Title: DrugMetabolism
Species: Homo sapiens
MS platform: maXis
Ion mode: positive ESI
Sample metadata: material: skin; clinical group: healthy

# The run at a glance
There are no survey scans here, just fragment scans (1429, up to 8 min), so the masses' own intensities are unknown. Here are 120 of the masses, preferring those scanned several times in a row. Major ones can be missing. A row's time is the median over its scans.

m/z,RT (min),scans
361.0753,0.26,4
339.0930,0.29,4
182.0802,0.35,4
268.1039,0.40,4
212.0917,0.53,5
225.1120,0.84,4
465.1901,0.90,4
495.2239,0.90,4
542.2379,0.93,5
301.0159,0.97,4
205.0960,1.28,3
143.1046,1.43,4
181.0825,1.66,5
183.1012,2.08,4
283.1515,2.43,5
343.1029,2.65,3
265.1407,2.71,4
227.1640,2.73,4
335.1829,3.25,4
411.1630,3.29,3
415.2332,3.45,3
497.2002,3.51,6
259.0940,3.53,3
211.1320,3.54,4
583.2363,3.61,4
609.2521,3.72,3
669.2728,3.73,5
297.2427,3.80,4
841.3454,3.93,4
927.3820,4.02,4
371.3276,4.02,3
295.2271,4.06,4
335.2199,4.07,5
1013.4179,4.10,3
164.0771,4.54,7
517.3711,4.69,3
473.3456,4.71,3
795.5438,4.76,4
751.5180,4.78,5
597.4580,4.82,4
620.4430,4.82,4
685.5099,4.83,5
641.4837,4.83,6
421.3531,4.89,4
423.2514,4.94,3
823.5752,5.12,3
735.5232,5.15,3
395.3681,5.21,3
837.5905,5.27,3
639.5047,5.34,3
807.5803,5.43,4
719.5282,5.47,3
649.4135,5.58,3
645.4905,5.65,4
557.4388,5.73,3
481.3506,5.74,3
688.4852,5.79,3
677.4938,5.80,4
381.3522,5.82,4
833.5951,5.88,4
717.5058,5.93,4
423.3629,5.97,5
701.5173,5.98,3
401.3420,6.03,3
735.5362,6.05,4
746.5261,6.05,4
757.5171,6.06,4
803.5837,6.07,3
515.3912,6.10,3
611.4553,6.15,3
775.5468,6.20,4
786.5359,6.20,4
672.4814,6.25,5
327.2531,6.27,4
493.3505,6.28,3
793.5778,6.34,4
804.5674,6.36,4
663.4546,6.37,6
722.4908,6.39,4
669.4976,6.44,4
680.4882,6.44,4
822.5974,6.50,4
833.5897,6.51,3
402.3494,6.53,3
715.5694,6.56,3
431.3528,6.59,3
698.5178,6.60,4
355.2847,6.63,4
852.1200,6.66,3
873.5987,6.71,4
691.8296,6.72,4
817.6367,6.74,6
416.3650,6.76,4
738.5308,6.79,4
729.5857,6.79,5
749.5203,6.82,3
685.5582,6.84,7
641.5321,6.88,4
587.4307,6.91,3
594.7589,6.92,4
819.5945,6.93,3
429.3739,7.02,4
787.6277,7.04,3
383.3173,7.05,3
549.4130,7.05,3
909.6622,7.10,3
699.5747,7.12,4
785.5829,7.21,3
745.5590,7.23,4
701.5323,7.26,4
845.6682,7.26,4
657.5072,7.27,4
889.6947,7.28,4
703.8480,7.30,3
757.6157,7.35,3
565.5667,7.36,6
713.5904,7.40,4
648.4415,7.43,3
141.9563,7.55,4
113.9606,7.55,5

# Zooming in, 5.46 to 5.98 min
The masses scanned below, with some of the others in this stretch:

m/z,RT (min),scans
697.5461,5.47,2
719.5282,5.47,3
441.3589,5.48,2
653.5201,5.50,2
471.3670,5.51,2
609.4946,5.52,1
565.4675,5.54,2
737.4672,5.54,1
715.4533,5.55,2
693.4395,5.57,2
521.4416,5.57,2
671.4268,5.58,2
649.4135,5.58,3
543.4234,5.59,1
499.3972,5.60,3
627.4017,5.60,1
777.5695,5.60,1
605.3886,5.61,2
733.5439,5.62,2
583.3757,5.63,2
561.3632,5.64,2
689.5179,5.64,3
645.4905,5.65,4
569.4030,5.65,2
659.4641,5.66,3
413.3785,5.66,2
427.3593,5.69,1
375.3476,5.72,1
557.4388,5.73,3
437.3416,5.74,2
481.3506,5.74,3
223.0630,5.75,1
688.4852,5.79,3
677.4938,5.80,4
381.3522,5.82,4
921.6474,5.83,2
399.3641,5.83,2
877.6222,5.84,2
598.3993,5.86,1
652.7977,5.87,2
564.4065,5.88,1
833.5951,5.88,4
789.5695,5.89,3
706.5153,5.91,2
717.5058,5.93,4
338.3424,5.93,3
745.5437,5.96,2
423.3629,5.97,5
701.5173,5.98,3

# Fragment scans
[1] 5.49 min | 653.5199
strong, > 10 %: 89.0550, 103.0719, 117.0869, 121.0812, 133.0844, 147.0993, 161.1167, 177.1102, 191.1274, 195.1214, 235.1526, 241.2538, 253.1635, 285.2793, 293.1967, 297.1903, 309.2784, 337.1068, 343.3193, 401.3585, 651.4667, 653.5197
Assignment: C35H73O10+; most likely C35H72O10 as [M+H]+. No structure assigned. Estimated probability 0.74.
Structure candidates for C35H72O10 [M+H]+, most likely first: CCCCCCCCCCCCOCC(C)OCC(C)OCC(C)OCC(C)OCC(C)OCCOCCOCCOCCO: 0.14 | none of these: 0.86
Fragment ions: 653.5197: precursor | 401.3585: C24H49O4+ | 343.3193: C21H43O3+ | 309.2784: C20H37O2+ | 297.1903: C13H29O7+ | 293.1967: C14H29O6+ | 285.2793: C18H37O2+ | 253.1635: C11H25O6+ | 241.2538: C16H33O+ | 235.1526: C11H23O5+ | 195.1214: C8H19O5+ | 191.1274: C9H19O4+ | 161.1167: C8H17O3+ | 147.0993: C7H15O3+

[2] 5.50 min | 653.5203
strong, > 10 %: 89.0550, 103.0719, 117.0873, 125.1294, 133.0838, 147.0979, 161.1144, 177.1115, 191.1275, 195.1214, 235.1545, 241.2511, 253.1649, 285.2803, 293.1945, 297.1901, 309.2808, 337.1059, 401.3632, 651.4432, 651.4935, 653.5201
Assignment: C35H73O10+; most likely C35H72O10 as [M+H]+. No structure assigned. Estimated probability 0.75.
Structure candidates for C35H72O10 [M+H]+, most likely first: CCCCCCCCCCCCOCC(C)OCC(C)OCC(C)OCC(C)OCC(C)OCCOCCOCCOCCO: 0.14 | none of these: 0.86
Fragment ions: 653.5201: precursor | 401.3632: C24H49O4+ | 297.1901: C13H29O7+ | 293.1945: C14H29O6+ | 285.2803: C18H37O2+ | 253.1649: C11H25O6+ | 241.2511: C16H33O+ | 235.1545: C11H23O5+ | 195.1214: C8H19O5+ | 191.1275: C9H19O4+

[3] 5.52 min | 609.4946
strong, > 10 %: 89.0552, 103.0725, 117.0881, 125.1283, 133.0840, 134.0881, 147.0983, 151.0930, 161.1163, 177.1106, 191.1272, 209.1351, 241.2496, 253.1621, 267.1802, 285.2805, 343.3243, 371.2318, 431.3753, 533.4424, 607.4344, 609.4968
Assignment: C33H69O9+; most likely C33H68O9 as [M+H]+. No structure assigned. Much of the strong signal is not assigned to this ion.

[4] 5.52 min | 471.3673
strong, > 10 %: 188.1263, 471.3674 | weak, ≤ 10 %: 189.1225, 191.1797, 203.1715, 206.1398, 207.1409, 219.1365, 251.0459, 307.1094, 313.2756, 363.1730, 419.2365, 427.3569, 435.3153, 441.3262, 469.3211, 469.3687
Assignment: The ion is C25H52NaO6+. This ion alone may not settle the call.

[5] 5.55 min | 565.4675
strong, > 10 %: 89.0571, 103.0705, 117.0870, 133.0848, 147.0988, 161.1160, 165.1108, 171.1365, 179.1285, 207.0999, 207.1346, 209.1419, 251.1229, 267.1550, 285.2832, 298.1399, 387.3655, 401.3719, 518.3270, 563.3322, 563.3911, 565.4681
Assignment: No annotation.

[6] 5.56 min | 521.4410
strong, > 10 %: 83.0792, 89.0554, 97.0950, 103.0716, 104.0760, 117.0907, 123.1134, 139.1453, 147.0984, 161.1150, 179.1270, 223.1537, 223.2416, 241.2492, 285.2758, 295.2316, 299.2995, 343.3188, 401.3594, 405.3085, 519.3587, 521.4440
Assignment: Best ion formula, uncertain: C29H61O7+.

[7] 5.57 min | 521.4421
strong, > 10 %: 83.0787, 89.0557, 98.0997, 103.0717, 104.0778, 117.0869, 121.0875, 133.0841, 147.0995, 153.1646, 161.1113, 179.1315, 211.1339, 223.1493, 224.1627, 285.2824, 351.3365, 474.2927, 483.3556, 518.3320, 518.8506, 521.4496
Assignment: Fragments with one fitting formula: 153.1646 C11H21+.

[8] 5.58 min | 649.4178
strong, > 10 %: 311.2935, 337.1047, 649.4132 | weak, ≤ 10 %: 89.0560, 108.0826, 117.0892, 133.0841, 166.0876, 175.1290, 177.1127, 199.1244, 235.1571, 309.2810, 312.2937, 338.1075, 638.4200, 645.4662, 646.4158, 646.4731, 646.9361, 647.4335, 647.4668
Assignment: No annotation.

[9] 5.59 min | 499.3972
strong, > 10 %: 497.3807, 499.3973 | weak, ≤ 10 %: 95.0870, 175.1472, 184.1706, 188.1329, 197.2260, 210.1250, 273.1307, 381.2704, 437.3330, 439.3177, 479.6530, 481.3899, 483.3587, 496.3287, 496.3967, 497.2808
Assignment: Best ion formula, uncertain: C29H55O6+.

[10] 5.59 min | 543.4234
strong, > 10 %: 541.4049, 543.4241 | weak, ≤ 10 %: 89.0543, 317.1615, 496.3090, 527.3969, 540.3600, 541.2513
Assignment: Ranked ion formulas (unconfirmed): C31H59O7+, score 0.19.

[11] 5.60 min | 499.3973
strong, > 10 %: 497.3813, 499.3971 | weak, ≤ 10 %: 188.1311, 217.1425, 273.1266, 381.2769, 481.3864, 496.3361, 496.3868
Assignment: Best ion formula, uncertain: C29H55O6+.

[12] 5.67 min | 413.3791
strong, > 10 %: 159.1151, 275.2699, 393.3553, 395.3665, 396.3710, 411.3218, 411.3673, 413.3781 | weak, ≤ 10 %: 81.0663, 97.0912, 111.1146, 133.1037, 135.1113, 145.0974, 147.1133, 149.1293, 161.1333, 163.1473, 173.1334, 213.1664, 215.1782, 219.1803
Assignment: Best ion formula, uncertain: C29H49O+. Estimated probability 0.62.
Fragment ions: 413.3781: precursor | 395.3665: C29H47+ | 275.2699: C20H35+ | 215.1782: C16H23+ | 173.1334: C13H17+ | 163.1473: C12H19+ | 161.1333: C12H17+ | 159.1151: C12H15+ | 111.1146: C8H15+

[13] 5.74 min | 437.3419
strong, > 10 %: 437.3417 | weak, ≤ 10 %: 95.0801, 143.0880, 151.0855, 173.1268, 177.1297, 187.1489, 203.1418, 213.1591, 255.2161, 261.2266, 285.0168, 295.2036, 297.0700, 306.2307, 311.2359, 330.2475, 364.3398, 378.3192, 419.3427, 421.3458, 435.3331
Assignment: Best ion formula, uncertain: C30H45O2+. A better scan would help confirm this.

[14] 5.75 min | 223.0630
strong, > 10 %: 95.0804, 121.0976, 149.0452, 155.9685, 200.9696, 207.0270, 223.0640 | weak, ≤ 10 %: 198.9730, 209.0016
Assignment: Best ion formula, uncertain: C9H19S3+.

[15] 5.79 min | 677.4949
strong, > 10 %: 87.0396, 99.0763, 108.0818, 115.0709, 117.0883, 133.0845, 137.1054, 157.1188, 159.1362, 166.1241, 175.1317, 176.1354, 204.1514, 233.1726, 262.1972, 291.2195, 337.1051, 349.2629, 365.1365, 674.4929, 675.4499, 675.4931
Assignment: Fragments with one fitting formula: 108.0818 C7H10N+.

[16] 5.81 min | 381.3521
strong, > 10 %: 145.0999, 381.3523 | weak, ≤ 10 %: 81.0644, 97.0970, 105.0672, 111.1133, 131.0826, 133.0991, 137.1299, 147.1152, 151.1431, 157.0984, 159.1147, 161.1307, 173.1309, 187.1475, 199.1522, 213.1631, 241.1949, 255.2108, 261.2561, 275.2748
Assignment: Best ion formula, uncertain: C28H45+. Estimated probability 0.63.
Fragment ions: 381.3523: precursor | 275.2748: C20H35+ | 261.2561: C19H33+ | 255.2108: C19H27+ | 241.1949: C18H25+ | 213.1631: C16H21+ | 187.1475: C14H19+ | 173.1309: C13H17+ | 161.1307: C12H17+ | 159.1147: C12H15+ | 147.1152: C11H15+ | 145.0999: C11H13+ | 133.0991: C10H13+

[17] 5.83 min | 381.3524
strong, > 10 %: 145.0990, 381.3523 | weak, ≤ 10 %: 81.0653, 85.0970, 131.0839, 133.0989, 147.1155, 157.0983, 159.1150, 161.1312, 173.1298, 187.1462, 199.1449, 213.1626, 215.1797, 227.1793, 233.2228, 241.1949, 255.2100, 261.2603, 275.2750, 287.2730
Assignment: C28H45+; most likely C28H48O2 as [M+H-2H2O]+. No structure assigned. Estimated probability 0.78.
Structure candidates for C28H48O2 [M+H-2H2O]+, most likely first: CC(C)C(C)CCC(C)C1CCC2C3C(O)C=C4CC(O)CCC4(C)C3CCC12C: 0.10 | none of these: 0.90
Fragment ions: 381.3523: precursor | 287.2730: C21H35+ | 275.2750: C20H35+ | 255.2100: C19H27+ | 241.1949: C18H25+ | 227.1793: C17H23+ | 215.1797: C16H23+ | 213.1626: C16H21+ | 187.1462: C14H19+ | 173.1298: C13H17+ | 161.1312: C12H17+ | 159.1150: C12H15+ | 147.1155: C11H15+ | 145.0990: C11H13+ | 133.0989: C10H13+ | 131.0839: C10H11+

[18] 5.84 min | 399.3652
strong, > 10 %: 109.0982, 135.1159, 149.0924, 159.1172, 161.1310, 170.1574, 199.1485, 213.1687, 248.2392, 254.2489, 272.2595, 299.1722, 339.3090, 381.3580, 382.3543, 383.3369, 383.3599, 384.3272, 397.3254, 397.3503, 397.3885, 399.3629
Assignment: Elutes with scan 17, and the two masses fit one molecule, C28H48O2, as [M+H-2H2O]+ there and [M+H-H2O]+ here. The ion is then C28H47O+.

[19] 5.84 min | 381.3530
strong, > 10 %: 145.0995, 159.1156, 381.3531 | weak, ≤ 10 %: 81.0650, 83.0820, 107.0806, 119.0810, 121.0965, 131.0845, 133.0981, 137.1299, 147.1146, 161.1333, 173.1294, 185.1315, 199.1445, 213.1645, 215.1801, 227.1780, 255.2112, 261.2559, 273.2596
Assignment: Best ion formula, uncertain: C28H45+. Estimated probability 0.67.
Fragment ions: 381.3531: precursor | 261.2559: C19H33+ | 255.2112: C19H27+ | 227.1780: C17H23+ | 215.1801: C16H23+ | 213.1645: C16H21+ | 185.1315: C14H17+ | 161.1333: C12H17+ | 159.1156: C12H15+ | 147.1146: C11H15+ | 145.0995: C11H13+ | 131.0845: C10H11+

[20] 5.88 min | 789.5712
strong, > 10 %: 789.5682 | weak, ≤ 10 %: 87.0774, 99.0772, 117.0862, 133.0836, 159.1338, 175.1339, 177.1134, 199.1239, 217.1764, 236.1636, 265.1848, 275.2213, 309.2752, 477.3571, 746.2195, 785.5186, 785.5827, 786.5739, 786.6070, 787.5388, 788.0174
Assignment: Best ion formula, uncertain: C48H78NaO7+. This ion alone may not settle the call.

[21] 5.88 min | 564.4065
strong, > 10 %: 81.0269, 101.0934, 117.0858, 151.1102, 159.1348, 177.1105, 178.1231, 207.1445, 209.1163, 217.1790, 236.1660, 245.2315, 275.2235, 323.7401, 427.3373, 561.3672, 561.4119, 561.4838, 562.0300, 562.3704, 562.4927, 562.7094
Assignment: Not annotated.

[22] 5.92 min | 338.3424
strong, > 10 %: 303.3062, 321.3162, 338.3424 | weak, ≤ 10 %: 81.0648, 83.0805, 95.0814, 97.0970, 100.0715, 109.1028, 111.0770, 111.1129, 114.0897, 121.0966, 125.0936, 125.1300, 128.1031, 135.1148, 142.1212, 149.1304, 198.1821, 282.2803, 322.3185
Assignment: Probably FA 22:1 amide, C22H43NO, as [M+H]+. Estimated probability 0.77.
Fragment ions: 338.3424: precursor | 321.3162: C22H41O+ | 303.3062: C22H39+ | 282.2803: C18H36NO+ | 149.1304: C11H17+ | 142.1212: C8H16NO+ | 135.1148: C10H15+ | 114.0897: C6H12NO+

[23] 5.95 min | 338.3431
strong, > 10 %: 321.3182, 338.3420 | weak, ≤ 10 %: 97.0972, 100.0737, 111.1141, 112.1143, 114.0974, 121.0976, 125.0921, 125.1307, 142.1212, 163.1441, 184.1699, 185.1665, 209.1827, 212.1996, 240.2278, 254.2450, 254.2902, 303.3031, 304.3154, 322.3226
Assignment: Best ion formula, uncertain: C22H44NO+.

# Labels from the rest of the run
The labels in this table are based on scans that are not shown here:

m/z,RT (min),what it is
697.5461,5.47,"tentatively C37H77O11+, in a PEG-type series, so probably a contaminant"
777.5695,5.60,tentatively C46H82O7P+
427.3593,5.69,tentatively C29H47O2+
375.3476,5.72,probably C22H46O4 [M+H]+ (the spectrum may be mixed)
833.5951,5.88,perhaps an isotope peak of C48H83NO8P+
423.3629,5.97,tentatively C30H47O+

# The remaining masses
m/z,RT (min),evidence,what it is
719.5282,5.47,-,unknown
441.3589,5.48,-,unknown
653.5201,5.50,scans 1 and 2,"probably C35H72O10 [M+H]+, in a PEG-type series, so probably a contaminant"
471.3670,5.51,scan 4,probably C25H52NaO6+
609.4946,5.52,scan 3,"probably C33H68O9 [M+H]+ (the spectrum may be mixed), in a PEG-type series, so probably a contaminant"
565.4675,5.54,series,"likely an ethoxylated polymer, in a series 44.026 Da apart in neutral mass"
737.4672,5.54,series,"likely an ethoxylated polymer, in a series 44.026 Da apart in neutral mass"
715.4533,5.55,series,"likely an ethoxylated polymer, in a series 44.026 Da apart in neutral mass"
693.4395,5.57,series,"likely an ethoxylated polymer, in a series 44.026 Da apart in neutral mass"
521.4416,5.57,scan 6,"tentatively C29H61O7+, in a PEG-type series, so probably a contaminant"
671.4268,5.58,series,"likely an ethoxylated polymer, in a series 44.026 Da apart in neutral mass"
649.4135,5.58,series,"likely an ethoxylated polymer, in a series 44.026 Da apart in neutral mass"
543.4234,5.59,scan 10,unknown
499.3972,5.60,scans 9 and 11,tentatively C29H55O6+
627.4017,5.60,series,"likely an ethoxylated polymer, in a series 44.026 Da apart in neutral mass"
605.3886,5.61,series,"likely an ethoxylated polymer, in a series 44.026 Da apart in neutral mass"
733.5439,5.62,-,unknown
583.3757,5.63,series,"likely an ethoxylated polymer, in a series 44.026 Da apart in neutral mass"
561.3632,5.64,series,"likely an ethoxylated polymer, in a series 44.026 Da apart in neutral mass"
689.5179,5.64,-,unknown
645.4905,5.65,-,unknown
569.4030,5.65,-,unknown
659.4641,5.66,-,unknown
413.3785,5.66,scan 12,tentatively C29H49O+
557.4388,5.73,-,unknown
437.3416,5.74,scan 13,tentatively C30H45O2+
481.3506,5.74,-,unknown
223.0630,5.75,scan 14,tentatively C9H19S3+
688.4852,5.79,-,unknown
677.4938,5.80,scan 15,unknown
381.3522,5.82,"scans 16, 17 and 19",probably C28H48O2 [M+H-2H2O]+
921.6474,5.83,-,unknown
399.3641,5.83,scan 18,probably C28H47O+
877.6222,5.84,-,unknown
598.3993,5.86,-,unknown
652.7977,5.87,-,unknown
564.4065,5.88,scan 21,unknown
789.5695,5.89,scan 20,tentatively C48H78NaO7+
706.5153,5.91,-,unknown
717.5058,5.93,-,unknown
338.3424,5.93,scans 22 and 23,"likely FA 22:1 amide, C22H43NO [M+H]+, usually a lab contaminant"
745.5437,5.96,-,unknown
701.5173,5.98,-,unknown